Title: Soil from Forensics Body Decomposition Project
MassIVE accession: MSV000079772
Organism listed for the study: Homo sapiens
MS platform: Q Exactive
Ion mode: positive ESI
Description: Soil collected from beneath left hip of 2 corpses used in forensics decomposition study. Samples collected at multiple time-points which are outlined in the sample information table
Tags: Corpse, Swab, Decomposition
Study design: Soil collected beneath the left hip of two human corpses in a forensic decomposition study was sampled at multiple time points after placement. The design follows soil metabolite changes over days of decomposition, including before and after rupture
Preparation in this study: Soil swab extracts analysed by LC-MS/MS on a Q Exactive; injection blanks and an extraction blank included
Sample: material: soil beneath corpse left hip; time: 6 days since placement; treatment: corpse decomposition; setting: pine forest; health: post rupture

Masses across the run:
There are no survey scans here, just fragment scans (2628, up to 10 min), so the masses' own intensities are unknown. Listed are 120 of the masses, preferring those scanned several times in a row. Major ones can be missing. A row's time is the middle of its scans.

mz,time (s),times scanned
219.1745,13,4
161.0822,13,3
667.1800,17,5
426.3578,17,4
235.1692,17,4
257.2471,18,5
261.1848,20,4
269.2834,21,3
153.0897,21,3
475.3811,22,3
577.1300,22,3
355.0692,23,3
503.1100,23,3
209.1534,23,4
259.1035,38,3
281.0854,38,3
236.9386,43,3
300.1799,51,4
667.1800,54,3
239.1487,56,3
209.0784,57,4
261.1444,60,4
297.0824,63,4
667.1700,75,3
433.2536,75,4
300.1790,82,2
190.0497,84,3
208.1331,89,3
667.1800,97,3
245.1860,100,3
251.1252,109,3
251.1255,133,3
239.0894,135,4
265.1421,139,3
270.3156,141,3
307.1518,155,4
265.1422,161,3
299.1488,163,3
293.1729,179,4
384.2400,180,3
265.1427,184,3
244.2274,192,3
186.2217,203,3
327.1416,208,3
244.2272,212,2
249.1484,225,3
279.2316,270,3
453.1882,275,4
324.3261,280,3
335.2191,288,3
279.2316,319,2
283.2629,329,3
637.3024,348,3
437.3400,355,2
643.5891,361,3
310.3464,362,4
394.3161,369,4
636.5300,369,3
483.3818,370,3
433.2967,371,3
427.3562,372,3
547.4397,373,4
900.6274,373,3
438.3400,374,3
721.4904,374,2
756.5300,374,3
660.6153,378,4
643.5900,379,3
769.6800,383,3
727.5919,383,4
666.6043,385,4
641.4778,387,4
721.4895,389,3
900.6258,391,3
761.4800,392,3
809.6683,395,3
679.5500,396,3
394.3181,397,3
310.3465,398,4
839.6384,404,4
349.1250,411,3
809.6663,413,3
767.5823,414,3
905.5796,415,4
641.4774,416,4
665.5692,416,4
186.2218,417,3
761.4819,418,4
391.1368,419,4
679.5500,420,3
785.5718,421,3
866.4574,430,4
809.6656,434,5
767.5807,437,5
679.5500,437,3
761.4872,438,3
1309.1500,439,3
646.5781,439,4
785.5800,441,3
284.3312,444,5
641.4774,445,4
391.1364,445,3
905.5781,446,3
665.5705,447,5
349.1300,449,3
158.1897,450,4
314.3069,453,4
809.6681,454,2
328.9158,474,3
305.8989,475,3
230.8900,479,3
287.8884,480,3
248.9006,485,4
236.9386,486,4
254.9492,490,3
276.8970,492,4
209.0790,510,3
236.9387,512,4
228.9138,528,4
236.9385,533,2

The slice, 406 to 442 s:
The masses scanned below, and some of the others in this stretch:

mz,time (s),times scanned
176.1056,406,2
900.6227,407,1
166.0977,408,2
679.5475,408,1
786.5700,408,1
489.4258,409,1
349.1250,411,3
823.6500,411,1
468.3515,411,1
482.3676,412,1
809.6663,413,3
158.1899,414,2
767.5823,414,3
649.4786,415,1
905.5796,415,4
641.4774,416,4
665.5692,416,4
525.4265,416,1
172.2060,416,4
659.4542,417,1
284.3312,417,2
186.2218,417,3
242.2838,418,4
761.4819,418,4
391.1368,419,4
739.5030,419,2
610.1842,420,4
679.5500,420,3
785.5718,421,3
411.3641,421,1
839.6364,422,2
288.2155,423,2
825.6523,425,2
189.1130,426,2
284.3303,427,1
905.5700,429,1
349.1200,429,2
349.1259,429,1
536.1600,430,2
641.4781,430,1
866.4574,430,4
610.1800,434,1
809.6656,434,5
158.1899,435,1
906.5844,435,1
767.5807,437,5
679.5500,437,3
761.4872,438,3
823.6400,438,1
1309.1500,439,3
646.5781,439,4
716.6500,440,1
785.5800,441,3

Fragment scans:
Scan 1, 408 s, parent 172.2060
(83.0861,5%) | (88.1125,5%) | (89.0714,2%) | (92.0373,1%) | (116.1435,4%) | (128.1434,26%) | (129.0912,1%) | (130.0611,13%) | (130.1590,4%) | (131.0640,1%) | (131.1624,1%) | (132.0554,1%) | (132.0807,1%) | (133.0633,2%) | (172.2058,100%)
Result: C11H26N+; most likely C11H25N as [M+H]+. No structure assigned. Estimated probability 0.92.
Assigned peaks: 83.0861: C6H11+; 88.1125: C5H14N+; 116.1435: C7H18N+; 128.1434: C8H18N+; 130.1590: C8H20N+; 172.2058: C11H26N+ precursor

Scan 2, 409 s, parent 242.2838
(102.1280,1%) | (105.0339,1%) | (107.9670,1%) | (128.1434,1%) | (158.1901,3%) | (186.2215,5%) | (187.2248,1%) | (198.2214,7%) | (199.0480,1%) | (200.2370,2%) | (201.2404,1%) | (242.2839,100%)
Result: Composition C16H36N+; not identified further. Estimated probability 0.99. Class: Organonitrogen compounds.
Assigned peaks: 102.1280: C6H16N+; 128.1434: C8H18N+; 158.1901: C10H24N+; 186.2215: C12H28N+; 198.2214: C13H28N+; 200.2370: C13H30N+; 242.2839: C16H36N+ precursor

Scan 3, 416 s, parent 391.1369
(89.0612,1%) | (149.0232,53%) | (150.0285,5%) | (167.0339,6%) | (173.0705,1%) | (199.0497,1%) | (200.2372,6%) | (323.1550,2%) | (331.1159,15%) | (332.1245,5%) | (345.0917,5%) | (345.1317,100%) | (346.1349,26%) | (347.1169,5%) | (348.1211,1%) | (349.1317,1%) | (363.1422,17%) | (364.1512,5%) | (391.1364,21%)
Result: Precursor loses CO to 363.1422, CH2O2 to 345.1317, C2H4O2 to 331.1159. Formula: undetermined. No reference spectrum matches.

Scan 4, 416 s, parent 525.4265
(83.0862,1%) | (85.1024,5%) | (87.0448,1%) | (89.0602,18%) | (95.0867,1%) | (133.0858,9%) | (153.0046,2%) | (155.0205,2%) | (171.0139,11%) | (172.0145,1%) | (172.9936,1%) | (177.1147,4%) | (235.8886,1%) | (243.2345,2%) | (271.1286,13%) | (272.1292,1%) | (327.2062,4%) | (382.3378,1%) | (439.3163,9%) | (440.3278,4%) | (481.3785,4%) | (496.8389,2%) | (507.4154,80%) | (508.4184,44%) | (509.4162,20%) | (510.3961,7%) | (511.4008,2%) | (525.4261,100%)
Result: Precursor loses H2O to 507.4154. Fragments with one fitting formula: 89.0602 C4H9O2+. Often a marker: 89.0602 (polyethylene glycol unit); isomers are possible. Formula: undetermined. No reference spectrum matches.

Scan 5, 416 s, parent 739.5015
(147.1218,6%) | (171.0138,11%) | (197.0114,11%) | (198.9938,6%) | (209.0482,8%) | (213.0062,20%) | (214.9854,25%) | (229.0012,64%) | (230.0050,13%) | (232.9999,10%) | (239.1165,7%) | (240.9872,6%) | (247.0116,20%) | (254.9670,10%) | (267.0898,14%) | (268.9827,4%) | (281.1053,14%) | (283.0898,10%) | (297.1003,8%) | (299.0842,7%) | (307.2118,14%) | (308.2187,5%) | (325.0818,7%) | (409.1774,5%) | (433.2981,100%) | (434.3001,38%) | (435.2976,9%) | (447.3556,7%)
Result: Ranked ion formulas (unconfirmed): C40H72N2O8P+ 0.11. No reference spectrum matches.

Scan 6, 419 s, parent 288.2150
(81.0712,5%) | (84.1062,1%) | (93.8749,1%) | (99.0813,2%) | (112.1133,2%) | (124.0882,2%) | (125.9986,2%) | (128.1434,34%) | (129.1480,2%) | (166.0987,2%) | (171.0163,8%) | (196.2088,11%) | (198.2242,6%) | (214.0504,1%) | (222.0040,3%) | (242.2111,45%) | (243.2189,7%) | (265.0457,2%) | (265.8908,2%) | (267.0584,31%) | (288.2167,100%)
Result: Ion formula probably C15H30NO4+. Estimated probability 0.76.
Assigned peaks: 99.0813: C6H11O+; 128.1434: C8H18N+; 242.2111: C14H28NO2+; 288.2167: C15H30NO4+ precursor

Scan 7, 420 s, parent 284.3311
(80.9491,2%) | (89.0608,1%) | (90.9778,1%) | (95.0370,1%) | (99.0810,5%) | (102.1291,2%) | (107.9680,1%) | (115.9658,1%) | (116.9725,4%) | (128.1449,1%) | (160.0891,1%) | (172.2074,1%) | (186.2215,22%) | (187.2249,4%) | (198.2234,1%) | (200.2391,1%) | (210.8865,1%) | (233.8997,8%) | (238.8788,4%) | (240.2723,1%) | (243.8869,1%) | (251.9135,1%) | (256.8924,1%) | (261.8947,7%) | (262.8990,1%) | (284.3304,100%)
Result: Ion formula probably C19H42N+. A better scan would help confirm this.

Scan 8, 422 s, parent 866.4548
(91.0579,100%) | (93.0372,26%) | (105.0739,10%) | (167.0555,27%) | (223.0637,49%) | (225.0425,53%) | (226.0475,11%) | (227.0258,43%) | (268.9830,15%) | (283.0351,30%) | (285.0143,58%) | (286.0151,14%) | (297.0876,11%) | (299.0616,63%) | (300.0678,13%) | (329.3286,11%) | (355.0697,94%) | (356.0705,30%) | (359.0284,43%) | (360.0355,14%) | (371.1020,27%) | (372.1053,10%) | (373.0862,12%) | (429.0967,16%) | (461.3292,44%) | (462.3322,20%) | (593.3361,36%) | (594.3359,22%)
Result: Reads as siloxane background ion. Estimated probability 0.95.

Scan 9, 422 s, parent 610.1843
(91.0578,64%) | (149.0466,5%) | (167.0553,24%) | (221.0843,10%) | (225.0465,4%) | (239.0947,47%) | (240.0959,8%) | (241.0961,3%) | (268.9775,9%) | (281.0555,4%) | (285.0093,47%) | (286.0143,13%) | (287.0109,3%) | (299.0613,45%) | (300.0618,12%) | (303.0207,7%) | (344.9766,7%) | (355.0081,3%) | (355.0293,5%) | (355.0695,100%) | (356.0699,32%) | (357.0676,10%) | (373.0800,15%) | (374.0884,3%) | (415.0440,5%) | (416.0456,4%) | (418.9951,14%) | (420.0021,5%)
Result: Reads as siloxane background ion. Estimated probability 0.95.

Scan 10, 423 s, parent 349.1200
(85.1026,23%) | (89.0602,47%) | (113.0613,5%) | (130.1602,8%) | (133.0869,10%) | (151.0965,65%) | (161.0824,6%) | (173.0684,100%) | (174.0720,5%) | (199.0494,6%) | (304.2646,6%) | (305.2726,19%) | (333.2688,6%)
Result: Fragments with one fitting formula: 133.0869 C6H13O3+, 130.1602 C8H20N+, 89.0602 C4H9O2+. Often a marker: 89.0602 (polyethylene glycol unit); isomers are possible. Formula: undetermined. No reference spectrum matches.

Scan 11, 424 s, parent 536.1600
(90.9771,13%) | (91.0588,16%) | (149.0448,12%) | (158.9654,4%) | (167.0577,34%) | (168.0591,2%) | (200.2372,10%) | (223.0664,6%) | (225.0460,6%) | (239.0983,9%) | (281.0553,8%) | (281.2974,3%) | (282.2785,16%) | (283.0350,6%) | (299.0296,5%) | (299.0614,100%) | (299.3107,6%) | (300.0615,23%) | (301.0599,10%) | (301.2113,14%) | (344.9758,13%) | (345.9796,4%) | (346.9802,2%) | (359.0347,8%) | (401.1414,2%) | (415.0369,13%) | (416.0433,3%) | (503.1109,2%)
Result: Reads as siloxane background ion. Estimated probability 0.95.

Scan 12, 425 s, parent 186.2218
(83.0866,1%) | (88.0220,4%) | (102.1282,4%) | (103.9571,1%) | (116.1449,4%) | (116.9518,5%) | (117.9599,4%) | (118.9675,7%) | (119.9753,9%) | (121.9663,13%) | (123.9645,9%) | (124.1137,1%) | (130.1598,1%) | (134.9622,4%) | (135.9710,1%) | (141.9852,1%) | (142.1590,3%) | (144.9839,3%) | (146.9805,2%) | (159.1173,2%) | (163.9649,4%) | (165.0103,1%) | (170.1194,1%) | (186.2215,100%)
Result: Ion formula probably C12H28N+. Possibly formed in the source.

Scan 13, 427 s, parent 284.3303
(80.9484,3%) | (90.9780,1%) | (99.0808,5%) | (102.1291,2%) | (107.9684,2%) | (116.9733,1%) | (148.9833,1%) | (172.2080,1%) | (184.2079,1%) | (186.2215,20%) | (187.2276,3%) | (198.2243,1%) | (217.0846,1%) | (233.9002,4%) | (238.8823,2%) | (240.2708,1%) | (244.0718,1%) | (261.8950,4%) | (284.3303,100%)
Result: Ion formula probably C19H42N+. A better scan would help confirm this. Estimated probability 0.70.
Assigned peaks: 186.2215: C12H28N+; 284.3303: C19H42N+ precursor

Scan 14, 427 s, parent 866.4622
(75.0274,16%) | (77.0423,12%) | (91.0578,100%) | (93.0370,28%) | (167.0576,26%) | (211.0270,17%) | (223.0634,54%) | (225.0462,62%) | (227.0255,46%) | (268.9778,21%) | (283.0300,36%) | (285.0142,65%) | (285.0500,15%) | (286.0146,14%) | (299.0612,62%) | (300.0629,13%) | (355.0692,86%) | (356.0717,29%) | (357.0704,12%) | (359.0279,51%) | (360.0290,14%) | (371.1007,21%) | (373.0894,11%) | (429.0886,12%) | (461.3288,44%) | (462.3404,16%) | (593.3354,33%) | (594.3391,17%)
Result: Reads as siloxane background ion. Estimated probability 0.95.

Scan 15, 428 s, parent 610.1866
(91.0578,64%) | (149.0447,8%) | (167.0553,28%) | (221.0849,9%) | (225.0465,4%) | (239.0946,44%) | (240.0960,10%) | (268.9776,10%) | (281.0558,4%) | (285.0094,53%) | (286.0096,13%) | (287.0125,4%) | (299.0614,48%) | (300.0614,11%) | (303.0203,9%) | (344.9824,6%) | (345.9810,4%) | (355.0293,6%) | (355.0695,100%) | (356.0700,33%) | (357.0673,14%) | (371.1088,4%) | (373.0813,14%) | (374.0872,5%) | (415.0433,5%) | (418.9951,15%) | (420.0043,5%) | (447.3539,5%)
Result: Reads as siloxane background ion. Estimated probability 0.95.

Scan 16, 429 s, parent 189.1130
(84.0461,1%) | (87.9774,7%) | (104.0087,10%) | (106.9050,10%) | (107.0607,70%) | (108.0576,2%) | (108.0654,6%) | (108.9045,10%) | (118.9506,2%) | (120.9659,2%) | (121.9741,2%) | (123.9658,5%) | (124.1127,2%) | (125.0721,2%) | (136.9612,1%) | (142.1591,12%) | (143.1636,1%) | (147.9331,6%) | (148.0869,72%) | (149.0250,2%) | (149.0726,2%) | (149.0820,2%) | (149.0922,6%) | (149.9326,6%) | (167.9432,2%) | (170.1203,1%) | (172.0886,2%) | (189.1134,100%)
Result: Composition C10H13N4+; not identified further. A better scan would help confirm this. Estimated probability 0.91.
Assigned peaks: 107.0607: C6H7N2+; 148.0869: C8H10N3+; 189.1134: C10H13N4+ precursor

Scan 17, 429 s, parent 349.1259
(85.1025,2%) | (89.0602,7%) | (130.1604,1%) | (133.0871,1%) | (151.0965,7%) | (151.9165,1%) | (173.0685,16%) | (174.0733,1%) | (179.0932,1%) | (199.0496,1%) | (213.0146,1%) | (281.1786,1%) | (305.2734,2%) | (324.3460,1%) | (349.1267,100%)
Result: Fragments with one fitting formula: 133.0871 C6H13O3+, 89.0602 C4H9O2+. Often a marker: 89.0602 (polyethylene glycol unit); isomers are possible. Formula: undetermined. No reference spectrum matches.

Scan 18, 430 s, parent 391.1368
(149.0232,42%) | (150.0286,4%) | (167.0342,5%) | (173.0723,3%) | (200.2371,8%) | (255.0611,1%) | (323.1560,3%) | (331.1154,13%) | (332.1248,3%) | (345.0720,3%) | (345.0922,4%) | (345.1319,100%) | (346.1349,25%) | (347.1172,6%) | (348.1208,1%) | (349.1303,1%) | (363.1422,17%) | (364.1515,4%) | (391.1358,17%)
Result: Precursor loses CO to 363.1422, CH2O2 to 345.1319, C2H4O2 to 331.1154. Formula: undetermined. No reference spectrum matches.

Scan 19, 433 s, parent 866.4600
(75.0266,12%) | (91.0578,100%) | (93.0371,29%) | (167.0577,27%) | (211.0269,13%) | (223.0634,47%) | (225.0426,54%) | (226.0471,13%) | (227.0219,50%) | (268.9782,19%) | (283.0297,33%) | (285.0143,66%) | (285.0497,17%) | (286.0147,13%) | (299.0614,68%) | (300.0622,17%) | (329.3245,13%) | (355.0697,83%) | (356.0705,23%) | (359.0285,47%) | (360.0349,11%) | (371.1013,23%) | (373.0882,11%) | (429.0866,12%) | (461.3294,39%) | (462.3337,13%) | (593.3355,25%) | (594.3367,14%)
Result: Reads as siloxane background ion. Estimated probability 0.95.

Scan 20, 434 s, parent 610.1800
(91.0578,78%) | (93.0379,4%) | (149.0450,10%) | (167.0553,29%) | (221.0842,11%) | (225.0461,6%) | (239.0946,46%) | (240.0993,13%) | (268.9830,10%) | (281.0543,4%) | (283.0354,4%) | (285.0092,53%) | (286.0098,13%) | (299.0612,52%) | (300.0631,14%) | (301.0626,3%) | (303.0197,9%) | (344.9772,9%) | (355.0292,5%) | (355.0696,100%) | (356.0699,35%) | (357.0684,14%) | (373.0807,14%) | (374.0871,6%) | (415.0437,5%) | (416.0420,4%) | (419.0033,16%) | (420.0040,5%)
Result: Reads as siloxane background ion. Estimated probability 0.95.

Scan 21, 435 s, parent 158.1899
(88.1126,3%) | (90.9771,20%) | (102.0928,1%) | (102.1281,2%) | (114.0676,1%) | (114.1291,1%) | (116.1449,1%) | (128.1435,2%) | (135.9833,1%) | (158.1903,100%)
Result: Ion formula probably C10H24N+. This spectrum alone may not be enough to confirm it.

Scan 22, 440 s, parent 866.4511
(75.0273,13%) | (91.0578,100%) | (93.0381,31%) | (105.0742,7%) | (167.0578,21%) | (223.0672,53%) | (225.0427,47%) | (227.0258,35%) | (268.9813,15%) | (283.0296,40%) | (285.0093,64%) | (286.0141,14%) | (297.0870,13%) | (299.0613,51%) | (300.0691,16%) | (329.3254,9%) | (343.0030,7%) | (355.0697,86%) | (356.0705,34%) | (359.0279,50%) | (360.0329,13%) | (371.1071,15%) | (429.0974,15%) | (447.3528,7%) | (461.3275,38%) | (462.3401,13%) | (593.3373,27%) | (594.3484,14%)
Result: Reads as siloxane background ion. Estimated probability 0.95.

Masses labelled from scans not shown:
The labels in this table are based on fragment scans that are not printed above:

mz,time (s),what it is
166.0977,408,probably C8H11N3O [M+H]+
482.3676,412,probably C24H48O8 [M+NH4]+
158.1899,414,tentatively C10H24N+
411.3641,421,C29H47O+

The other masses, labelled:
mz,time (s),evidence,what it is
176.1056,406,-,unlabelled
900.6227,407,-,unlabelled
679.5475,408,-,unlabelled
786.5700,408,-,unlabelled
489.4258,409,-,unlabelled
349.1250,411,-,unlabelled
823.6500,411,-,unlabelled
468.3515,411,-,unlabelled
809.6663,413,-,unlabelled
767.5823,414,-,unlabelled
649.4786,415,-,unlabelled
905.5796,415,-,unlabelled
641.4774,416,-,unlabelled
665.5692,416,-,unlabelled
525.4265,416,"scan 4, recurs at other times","unlabelled (perhaps background, or a peak's tail)"
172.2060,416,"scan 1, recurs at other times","probably C11H25N [M+H]+ (perhaps background, or a peak's tail)"
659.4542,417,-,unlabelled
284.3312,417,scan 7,tentatively C19H42N+
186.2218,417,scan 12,tentatively C12H28N+
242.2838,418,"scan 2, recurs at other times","C16H36N+ (perhaps background, or a peak's tail)"
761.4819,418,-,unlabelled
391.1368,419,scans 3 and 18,unlabelled
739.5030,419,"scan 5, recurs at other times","unlabelled (perhaps background, or a peak's tail)"
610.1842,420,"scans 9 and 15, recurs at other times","probably a siloxane background ion (perhaps background, or a peak's tail)"
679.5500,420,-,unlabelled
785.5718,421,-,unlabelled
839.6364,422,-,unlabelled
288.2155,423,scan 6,tentatively C15H30NO4+
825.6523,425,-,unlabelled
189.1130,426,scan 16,probably C10H13N4+
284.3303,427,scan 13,tentatively C19H42N+
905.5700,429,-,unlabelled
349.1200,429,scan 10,unlabelled
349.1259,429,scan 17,unlabelled
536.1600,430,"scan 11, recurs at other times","probably a siloxane background ion (perhaps background, or a peak's tail)"
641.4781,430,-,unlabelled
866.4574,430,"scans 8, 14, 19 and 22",probably a siloxane background ion
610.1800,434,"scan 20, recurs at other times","probably a siloxane background ion (perhaps background, or a peak's tail)"
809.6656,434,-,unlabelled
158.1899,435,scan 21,tentatively C10H24N+
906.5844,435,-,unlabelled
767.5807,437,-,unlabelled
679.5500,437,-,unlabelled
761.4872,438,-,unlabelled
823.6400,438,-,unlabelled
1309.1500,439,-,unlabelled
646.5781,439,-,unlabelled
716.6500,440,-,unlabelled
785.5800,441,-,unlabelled